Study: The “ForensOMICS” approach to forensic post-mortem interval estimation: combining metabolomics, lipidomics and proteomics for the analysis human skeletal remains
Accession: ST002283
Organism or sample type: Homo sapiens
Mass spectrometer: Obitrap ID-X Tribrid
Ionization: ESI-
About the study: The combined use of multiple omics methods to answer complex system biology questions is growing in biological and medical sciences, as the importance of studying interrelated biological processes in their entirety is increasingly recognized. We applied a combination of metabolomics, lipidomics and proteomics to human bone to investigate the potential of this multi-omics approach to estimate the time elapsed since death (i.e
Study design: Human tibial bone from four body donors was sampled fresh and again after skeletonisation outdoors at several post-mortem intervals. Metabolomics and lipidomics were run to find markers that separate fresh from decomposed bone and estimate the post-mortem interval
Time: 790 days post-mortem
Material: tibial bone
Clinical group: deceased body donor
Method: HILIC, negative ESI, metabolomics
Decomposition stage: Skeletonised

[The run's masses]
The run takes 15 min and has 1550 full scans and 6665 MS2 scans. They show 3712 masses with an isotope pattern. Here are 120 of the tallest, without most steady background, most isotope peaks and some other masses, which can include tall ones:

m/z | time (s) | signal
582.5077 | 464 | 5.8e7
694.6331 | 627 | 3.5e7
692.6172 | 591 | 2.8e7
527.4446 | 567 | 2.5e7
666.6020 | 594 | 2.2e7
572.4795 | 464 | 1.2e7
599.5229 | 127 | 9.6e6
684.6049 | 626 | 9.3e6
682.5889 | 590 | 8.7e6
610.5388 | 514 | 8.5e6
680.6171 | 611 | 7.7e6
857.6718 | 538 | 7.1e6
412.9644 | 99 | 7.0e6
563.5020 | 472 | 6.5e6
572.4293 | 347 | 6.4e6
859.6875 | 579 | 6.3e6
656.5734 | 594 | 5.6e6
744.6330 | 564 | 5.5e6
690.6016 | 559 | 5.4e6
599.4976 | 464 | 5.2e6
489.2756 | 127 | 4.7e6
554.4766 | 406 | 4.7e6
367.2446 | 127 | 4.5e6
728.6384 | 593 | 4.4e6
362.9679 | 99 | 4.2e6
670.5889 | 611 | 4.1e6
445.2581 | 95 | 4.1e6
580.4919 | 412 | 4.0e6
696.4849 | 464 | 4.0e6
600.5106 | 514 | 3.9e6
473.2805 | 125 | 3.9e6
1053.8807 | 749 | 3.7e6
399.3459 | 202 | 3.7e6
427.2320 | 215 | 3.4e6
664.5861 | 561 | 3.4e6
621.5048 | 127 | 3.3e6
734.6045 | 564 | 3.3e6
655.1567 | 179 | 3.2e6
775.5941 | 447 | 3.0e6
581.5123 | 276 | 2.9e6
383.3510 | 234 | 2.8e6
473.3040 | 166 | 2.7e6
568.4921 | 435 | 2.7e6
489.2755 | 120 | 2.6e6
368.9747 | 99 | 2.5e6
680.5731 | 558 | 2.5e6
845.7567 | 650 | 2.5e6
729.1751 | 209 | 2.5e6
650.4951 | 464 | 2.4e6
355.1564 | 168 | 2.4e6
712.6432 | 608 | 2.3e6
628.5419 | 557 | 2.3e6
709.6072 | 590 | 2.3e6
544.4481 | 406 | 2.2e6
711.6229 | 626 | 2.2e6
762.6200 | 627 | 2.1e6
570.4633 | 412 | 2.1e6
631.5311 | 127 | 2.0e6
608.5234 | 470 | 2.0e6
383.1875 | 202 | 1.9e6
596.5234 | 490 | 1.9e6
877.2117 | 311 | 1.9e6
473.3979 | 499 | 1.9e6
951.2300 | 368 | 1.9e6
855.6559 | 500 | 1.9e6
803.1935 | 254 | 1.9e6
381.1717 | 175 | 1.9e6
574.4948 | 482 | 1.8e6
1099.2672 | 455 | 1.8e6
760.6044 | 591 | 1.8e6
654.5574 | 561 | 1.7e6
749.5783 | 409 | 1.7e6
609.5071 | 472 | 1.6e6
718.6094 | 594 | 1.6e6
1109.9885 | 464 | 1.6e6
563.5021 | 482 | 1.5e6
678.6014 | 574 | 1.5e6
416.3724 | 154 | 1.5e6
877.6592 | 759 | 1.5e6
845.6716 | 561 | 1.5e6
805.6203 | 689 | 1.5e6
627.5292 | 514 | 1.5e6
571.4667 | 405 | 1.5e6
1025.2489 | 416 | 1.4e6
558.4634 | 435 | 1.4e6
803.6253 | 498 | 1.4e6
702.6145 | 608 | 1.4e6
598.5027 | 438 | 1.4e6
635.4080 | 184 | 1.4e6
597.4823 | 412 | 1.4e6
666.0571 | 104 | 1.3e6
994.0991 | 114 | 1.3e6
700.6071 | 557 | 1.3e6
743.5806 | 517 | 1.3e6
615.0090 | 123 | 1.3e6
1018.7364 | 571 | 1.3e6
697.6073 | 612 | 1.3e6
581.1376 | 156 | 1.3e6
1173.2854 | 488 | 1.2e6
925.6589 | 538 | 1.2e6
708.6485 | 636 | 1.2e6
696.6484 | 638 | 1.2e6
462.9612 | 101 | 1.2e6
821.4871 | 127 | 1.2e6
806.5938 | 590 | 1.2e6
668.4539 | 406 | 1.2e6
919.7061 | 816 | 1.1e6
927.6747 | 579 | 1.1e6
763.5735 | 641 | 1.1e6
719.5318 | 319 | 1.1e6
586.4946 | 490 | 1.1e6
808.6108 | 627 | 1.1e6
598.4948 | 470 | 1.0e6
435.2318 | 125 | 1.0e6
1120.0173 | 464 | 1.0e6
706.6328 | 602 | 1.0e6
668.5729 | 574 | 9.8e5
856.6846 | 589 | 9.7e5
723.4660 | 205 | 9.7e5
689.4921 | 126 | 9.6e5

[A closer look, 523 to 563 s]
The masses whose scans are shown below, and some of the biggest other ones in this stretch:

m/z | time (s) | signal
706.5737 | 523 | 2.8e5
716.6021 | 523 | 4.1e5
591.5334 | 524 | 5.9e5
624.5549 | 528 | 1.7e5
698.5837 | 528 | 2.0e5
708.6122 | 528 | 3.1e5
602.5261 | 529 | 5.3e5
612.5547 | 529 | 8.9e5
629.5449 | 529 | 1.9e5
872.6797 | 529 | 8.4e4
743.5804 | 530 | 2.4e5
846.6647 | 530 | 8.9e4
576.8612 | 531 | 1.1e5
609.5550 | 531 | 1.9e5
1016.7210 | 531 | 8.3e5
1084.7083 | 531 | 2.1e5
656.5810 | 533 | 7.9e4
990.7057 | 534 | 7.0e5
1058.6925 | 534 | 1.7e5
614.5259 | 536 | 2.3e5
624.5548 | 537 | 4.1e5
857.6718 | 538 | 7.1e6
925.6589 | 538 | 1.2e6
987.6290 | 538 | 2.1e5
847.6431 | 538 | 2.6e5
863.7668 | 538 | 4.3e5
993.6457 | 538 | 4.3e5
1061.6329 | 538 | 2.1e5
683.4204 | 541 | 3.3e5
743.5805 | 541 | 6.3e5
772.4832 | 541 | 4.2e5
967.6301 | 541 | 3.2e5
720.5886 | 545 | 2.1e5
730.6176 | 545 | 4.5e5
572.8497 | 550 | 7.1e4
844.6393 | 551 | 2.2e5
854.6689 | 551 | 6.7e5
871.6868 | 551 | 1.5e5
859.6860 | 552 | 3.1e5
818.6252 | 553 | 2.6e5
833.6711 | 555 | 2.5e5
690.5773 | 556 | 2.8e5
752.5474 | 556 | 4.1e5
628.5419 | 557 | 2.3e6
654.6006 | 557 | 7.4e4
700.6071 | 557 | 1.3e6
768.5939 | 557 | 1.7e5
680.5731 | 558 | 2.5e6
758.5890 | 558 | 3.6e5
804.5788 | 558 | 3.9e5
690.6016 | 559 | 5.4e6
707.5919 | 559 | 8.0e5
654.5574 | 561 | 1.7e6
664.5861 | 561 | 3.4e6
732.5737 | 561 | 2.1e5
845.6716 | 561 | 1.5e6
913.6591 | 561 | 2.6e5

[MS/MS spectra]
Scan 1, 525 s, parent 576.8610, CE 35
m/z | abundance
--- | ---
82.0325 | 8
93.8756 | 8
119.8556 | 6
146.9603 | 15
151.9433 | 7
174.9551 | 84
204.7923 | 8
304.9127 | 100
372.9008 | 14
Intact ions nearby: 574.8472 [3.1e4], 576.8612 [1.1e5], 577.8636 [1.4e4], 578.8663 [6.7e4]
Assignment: Likely inorganic or metal-containing ion.

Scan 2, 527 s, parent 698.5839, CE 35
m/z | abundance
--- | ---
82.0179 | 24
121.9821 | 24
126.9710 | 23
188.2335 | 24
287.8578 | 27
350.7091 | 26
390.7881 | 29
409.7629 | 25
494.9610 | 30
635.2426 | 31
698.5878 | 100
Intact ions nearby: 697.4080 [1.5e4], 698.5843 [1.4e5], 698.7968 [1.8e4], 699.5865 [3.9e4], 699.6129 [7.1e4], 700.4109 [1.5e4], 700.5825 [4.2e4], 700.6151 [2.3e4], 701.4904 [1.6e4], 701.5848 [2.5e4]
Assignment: Likely inorganic or metal-containing ion.

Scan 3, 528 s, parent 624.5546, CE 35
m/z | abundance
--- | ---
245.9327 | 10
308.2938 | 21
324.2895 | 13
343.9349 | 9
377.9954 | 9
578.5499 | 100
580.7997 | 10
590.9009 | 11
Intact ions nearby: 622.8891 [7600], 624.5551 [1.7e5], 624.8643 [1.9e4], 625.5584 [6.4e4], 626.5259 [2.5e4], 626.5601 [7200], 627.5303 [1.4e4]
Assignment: Ion formula probably C38H74NO5-. Class: Sphingolipids.
Peak formulas, by exact mass:
308.2938 C20H38NO-
324.2895 C20H38NO2-
578.5499 C37H72NO3- (loss of CH2O2)

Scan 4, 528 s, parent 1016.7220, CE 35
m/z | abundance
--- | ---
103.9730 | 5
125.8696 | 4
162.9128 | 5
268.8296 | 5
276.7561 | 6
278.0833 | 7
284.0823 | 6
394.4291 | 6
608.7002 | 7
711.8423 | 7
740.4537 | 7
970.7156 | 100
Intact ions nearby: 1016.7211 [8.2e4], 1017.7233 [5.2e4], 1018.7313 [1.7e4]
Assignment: Composition C55H102NO15-; not identified further. Class: Sphingolipids. A better scan would help confirm this.
Peak formulas, by exact mass:
278.0833 C17H12NO3-
970.7156 C54H100NO13- (loss of CH2O2)

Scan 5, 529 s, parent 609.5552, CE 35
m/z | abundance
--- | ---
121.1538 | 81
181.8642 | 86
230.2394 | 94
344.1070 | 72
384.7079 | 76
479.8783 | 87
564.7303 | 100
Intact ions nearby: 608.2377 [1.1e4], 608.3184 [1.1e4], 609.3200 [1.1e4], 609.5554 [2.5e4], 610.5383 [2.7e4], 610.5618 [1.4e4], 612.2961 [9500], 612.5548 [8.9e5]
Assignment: Ion formula probably C37H73N2O4-. A better scan would help confirm this. Much of the strong signal is not assigned to this ion.

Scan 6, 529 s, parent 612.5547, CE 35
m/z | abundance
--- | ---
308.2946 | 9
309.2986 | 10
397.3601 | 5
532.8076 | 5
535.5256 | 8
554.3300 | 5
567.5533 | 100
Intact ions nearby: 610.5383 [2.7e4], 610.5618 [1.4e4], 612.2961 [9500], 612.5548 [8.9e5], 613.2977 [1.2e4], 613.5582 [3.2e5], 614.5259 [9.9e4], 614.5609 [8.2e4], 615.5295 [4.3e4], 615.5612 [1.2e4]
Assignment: Likely inorganic or metal-containing ion.

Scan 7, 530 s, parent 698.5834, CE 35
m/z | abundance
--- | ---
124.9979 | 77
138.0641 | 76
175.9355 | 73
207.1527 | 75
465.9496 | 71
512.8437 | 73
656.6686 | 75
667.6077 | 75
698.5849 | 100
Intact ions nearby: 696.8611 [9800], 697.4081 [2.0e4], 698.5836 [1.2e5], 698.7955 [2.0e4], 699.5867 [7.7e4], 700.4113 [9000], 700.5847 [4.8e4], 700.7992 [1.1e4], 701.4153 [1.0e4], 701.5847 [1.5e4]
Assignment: Likely inorganic or metal-containing ion.

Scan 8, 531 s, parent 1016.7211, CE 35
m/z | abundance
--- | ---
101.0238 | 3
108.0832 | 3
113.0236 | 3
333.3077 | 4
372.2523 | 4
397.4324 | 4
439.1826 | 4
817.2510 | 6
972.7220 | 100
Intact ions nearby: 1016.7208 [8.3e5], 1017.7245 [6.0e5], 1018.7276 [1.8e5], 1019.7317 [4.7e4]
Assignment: Ion formula probably C55H102NO15-. A better scan would help confirm this.

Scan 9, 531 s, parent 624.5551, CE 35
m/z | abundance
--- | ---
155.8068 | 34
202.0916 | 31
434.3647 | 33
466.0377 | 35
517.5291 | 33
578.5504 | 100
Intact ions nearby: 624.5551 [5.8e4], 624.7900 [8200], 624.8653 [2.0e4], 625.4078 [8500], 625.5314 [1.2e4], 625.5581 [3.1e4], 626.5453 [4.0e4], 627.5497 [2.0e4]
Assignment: Ion formula probably C38H74NO5-. Much of the strong signal is not assigned to this ion.

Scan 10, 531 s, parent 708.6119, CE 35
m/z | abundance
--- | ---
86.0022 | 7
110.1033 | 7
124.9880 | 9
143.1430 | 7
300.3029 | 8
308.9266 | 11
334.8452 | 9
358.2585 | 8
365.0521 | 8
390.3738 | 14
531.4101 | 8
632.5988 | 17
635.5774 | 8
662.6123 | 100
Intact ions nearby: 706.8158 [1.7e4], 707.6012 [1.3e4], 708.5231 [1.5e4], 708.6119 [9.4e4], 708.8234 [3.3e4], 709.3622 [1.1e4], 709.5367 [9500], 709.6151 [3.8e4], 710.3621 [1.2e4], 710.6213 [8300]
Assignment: Tentatively the lipid Cer 42:2;O3 (C42H81NO4, [M+HCOO]-).
Peak formulas, by exact mass:
143.1430 C9H19O-
358.2585 C19H36NO5-
390.3738 C26H48NO-
632.5988 C41H78NO3- (loss of C2H4O3)
662.6123 C42H80NO4- (loss of CH2O2)

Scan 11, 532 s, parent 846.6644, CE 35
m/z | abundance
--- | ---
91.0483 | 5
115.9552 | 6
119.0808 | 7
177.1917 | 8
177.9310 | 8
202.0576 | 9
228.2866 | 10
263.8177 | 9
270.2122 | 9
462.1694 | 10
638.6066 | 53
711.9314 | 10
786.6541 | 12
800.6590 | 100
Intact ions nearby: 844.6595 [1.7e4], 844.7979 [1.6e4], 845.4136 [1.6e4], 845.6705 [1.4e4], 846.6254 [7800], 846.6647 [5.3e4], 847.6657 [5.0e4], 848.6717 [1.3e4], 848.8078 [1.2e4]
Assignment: Ion formula probably C47H92NO11-. A better scan would help confirm this.
Peak formulas, by exact mass:
202.0576 C4H12NO8-
638.6066 C40H80NO4-
800.6590 C46H90NO9- (loss of CH2O2)

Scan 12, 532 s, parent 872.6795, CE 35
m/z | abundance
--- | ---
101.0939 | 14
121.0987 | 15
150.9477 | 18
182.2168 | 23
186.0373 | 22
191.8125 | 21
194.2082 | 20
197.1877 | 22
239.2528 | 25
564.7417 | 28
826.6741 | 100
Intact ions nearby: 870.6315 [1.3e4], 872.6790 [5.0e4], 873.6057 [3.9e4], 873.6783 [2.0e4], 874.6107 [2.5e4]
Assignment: Ion formula probably C49H94NO11-. Much of the strong signal is not assigned to this ion.

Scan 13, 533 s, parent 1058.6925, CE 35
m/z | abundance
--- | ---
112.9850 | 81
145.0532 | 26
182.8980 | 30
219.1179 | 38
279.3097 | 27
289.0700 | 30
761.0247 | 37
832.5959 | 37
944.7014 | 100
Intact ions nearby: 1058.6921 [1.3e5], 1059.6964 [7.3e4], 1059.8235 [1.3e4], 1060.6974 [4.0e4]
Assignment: Ion formula probably C54H101NNaO17-. Another ion of the same compound would help confirm this.
Peak formulas, by exact mass:
112.9850 C2H2NaO4-
219.1179 C17H15-

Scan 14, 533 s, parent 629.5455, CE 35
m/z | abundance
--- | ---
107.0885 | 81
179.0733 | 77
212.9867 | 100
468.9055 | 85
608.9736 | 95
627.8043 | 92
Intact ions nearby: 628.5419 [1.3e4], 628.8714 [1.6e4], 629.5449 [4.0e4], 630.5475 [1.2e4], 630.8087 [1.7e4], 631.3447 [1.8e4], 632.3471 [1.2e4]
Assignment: Likely inorganic or metal-containing ion.

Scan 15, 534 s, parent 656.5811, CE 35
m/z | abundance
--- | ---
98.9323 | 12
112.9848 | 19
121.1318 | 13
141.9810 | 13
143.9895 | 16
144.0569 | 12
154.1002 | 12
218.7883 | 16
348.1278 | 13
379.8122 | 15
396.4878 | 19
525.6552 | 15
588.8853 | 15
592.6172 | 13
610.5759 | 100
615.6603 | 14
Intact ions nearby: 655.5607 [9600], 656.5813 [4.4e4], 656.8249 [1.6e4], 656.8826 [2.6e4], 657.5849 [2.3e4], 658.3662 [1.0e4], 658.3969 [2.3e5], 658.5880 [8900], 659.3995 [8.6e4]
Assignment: Ion formula probably C39H78NO6-. Much of the strong signal is not assigned to this ion.

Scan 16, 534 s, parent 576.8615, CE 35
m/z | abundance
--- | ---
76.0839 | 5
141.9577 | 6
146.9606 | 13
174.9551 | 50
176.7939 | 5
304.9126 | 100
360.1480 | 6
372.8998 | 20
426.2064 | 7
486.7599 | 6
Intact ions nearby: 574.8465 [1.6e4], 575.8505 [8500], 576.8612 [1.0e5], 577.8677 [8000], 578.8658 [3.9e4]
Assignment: Likely inorganic or metal-containing ion.

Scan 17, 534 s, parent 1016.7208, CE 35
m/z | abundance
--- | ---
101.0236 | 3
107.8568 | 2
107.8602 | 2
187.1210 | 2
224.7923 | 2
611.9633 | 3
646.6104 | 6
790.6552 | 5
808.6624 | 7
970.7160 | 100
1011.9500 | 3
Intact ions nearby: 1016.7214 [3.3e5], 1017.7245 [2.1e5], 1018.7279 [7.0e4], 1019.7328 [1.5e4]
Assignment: Composition C55H102NO15-; not identified further. Class: Sphingolipids.
Peak formulas, by exact mass:
646.6104 C42H80NO3-
790.6552 C48H88NO7-
808.6624 C48H90NO8-
970.7160 C54H100NO13- (loss of CH2O2)

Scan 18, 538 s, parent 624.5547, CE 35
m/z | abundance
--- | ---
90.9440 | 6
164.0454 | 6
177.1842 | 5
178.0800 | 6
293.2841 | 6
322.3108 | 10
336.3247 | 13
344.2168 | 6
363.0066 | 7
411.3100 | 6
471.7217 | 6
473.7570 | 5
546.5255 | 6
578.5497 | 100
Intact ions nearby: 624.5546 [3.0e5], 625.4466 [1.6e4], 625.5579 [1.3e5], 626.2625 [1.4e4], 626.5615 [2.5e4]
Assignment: Composition C38H74NO5-; not identified further. Class: Sphingolipids.
Peak formulas, by exact mass:
293.2841 C20H37O-
322.3108 C21H40NO-
336.3247 C22H42NO-
411.3100 C24H43O5-
546.5255 C36H68NO2- (loss of C2H6O3)
578.5497 C37H72NO3- (loss of CH2O2)

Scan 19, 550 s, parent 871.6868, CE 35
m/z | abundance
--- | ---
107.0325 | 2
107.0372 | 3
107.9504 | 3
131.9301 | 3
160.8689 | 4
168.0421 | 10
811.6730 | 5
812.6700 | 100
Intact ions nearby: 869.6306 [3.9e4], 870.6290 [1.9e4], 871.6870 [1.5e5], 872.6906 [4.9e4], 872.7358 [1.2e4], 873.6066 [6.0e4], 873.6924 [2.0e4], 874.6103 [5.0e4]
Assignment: Tentatively the lipid SM 42:2;O2 (C47H93N2O6P, [M+CH3COO]-).
Peak formulas, by exact mass:
168.0421 C4H11NO4P-

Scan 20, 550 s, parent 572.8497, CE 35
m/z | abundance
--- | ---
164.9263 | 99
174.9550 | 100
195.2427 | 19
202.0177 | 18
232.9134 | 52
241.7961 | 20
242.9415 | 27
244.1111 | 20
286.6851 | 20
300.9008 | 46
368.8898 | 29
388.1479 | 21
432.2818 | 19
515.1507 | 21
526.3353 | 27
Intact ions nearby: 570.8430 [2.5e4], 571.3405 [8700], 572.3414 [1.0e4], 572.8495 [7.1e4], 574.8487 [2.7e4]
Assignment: Likely inorganic or metal-containing ion.

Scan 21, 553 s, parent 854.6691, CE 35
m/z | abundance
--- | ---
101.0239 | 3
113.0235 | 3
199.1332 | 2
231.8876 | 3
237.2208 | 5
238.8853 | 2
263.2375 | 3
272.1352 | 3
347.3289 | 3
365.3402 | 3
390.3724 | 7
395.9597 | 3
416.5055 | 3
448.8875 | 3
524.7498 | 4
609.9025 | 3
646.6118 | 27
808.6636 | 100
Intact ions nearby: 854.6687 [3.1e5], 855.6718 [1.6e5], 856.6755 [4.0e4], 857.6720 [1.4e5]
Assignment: Composition C49H92NO10-; not identified further.
Peak formulas, by exact mass:
237.2208 C16H29O-
390.3724 C26H48NO-
646.6118 C42H80NO3-
808.6636 C48H90NO8- (loss of CH2O2)

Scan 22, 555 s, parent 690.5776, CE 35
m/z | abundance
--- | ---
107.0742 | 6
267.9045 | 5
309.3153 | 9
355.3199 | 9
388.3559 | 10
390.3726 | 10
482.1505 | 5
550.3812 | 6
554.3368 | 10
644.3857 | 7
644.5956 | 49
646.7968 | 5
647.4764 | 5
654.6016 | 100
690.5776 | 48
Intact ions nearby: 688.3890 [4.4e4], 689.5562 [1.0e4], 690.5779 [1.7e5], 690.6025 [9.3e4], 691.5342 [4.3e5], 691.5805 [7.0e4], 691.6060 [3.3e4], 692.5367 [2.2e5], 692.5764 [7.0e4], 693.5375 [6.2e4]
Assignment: C40H81ClNO5-; most likely C40H81NO5 as [M+Cl]-. No structure assigned. Class: Sphingolipids.
Peak formulas, by exact mass:
309.3153 C21H41O-
355.3199 C22H43O3-
654.6016 C40H80NO5- (loss of HCl)
690.5776 C40H81ClNO5- precursor

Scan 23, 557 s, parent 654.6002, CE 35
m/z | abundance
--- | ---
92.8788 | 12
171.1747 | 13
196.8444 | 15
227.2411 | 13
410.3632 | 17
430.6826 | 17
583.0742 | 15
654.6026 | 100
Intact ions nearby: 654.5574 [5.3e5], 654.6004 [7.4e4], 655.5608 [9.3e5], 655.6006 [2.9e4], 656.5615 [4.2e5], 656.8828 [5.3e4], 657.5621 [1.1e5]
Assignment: Appears at about the same time as scan 22, and together they fit one molecule, C40H81NO5, as [M+Cl]- there and [M-H]- here. Tentatively the lipid Cer 40:0;O4 (C40H81NO5, [M-H]-). The spectrum may be mixed.

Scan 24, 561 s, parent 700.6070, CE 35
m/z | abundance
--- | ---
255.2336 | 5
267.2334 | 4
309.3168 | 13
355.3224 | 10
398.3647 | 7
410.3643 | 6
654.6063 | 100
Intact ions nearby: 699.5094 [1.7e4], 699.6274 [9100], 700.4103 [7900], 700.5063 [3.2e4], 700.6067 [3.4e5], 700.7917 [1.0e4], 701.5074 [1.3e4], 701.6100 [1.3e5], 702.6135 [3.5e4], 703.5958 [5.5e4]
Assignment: Elutes with scan 23, and together they fit one molecule, C40H81NO5, as [M-H]- there and [M+HCOO]- here. So this ion is probably C41H82NO7-.
Peak formulas, by exact mass:
255.2336 C16H31O2-
267.2334 C17H31O2-
309.3168 C21H41O-
355.3224 C22H43O3-
398.3647 C24H48NO3-
410.3643 C25H48NO3-
654.6063 C40H80NO5- (loss of CH2O2)

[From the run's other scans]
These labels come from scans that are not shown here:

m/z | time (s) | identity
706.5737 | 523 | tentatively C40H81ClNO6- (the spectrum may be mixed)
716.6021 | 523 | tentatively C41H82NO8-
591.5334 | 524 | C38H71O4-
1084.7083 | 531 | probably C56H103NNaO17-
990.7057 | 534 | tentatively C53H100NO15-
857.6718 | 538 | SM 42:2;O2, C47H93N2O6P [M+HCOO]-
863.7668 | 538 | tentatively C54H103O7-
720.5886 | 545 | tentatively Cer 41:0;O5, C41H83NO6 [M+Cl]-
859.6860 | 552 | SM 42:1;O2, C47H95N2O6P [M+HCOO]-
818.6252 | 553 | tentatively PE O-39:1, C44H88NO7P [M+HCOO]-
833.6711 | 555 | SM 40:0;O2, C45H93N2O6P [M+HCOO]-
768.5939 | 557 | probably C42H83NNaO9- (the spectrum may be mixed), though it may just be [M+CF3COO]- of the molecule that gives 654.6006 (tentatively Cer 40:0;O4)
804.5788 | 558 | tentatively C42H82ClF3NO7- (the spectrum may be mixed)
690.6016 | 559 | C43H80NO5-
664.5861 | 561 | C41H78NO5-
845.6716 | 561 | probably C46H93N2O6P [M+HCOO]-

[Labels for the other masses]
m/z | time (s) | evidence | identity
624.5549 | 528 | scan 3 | tentatively C38H74NO5-
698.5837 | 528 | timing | probably [M+Cl]- of the molecule that gives 708.6122 (tentatively Cer 42:2;O3)
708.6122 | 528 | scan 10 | tentatively Cer 42:2;O3, C42H81NO4 [M+HCOO]-
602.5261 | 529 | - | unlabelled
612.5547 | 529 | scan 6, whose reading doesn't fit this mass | unlabelled
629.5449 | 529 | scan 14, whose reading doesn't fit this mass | unlabelled
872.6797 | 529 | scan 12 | tentatively C49H94NO11- (the spectrum may be mixed)
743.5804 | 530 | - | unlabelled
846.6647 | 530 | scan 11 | tentatively C47H92NO11-
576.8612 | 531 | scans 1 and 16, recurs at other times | probably an inorganic or metal-containing ion (perhaps background, or a peak's tail)
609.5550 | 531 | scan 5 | tentatively C37H73N2O4- (the spectrum may be mixed)
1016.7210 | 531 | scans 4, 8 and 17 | probably C55H102NO15-
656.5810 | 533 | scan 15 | tentatively C39H78NO6- (the spectrum may be mixed)
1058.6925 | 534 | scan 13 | tentatively C54H101NNaO17-
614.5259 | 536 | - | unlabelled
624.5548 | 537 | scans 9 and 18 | tentatively C38H74NO5- (the spectrum may be mixed)
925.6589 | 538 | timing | probably [M+HCOO+HCOONa]- of the molecule that gives 857.6718 (SM 42:2;O2)
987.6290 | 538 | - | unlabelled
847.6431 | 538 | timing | probably [M+Cl]- of the molecule that gives 857.6718 (SM 42:2;O2)
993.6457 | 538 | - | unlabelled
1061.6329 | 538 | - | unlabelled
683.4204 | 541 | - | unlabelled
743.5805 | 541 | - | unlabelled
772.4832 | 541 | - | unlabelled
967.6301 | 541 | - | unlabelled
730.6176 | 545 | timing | probably [M+HCOO]- of the molecule that gives 720.5886 (tentatively Cer 41:0;O5)
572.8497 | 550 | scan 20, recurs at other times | probably an inorganic or metal-containing ion (perhaps background, or a peak's tail)
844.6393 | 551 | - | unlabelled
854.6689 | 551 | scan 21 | C49H92NO10-
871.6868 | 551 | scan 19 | tentatively SM 42:2;O2, C47H93N2O6P [M+CH3COO]-
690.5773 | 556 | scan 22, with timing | probably [M+Cl]- of the molecule that gives 654.6006 (tentatively Cer 40:0;O4)
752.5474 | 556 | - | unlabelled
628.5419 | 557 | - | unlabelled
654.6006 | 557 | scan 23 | tentatively Cer 40:0;O4, C40H81NO5 [M-H]- (the spectrum may be mixed)
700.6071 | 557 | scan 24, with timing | probably [M+HCOO]- of the molecule that gives 654.6006 (tentatively Cer 40:0;O4)
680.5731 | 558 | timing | probably [M+Cl]- of the molecule that gives 690.6016 (C42H79NO3)
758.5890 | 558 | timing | probably [M+HCOO+HCOONa]- of the molecule that gives 690.6016 (C42H79NO3)
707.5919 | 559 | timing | probably [M+NO3]- of the molecule that gives 690.6016 (C42H79NO3)
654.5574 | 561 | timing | probably [M+Cl]- of the molecule that gives 664.5861 (C40H77NO3)
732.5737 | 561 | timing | probably [M+HCOO+HCOONa]- of the molecule that gives 664.5861 (C40H77NO3)
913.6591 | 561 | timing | probably [M+HCOO+HCOONa]- of the molecule that gives 845.6716 (C46H93N2O6P)

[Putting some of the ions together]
- At 528 s, 2 masses probably come from one molecule, tentatively Cer 42:2;O3 (C42H81NO4): 708.6122 [M+HCOO]- and 698.5837 [M+Cl]-.
- At 538 s, 3 masses probably come from one molecule, SM 42:2;O2 (C47H93N2O6P): 857.6718 [M+HCOO]-, 847.6431 [M+Cl]- and 925.6589 [M+HCOO+HCOONa]-.
- At 545 s, 2 masses probably come from one molecule, tentatively Cer 41:0;O5 (C41H83NO6): 720.5886 [M+Cl]- and 730.6176 [M+HCOO]-.
- At 557 s, 3 masses probably come from one molecule, tentatively Cer 40:0;O4 (C40H81NO5): 654.6006 [M-H]-, 700.6071 [M+HCOO]- and 690.5773 [M+Cl]-.
- At 559 s, 4 masses probably come from one molecule, C42H79NO3: 690.6016 [M+HCOO]-, 680.5731 [M+Cl]-, 707.5919 [M+NO3]- and 758.5890 [M+HCOO+HCOONa]-.
- At 561 s, 2 masses probably come from one molecule, C46H93N2O6P: 845.6716 [M+HCOO]- and 913.6591 [M+HCOO+HCOONa]-.
- At 561 s, 3 masses probably come from one molecule, C40H77NO3: 664.5861 [M+HCOO]-, 654.5574 [M+Cl]- and 732.5737 [M+HCOO+HCOONa]-.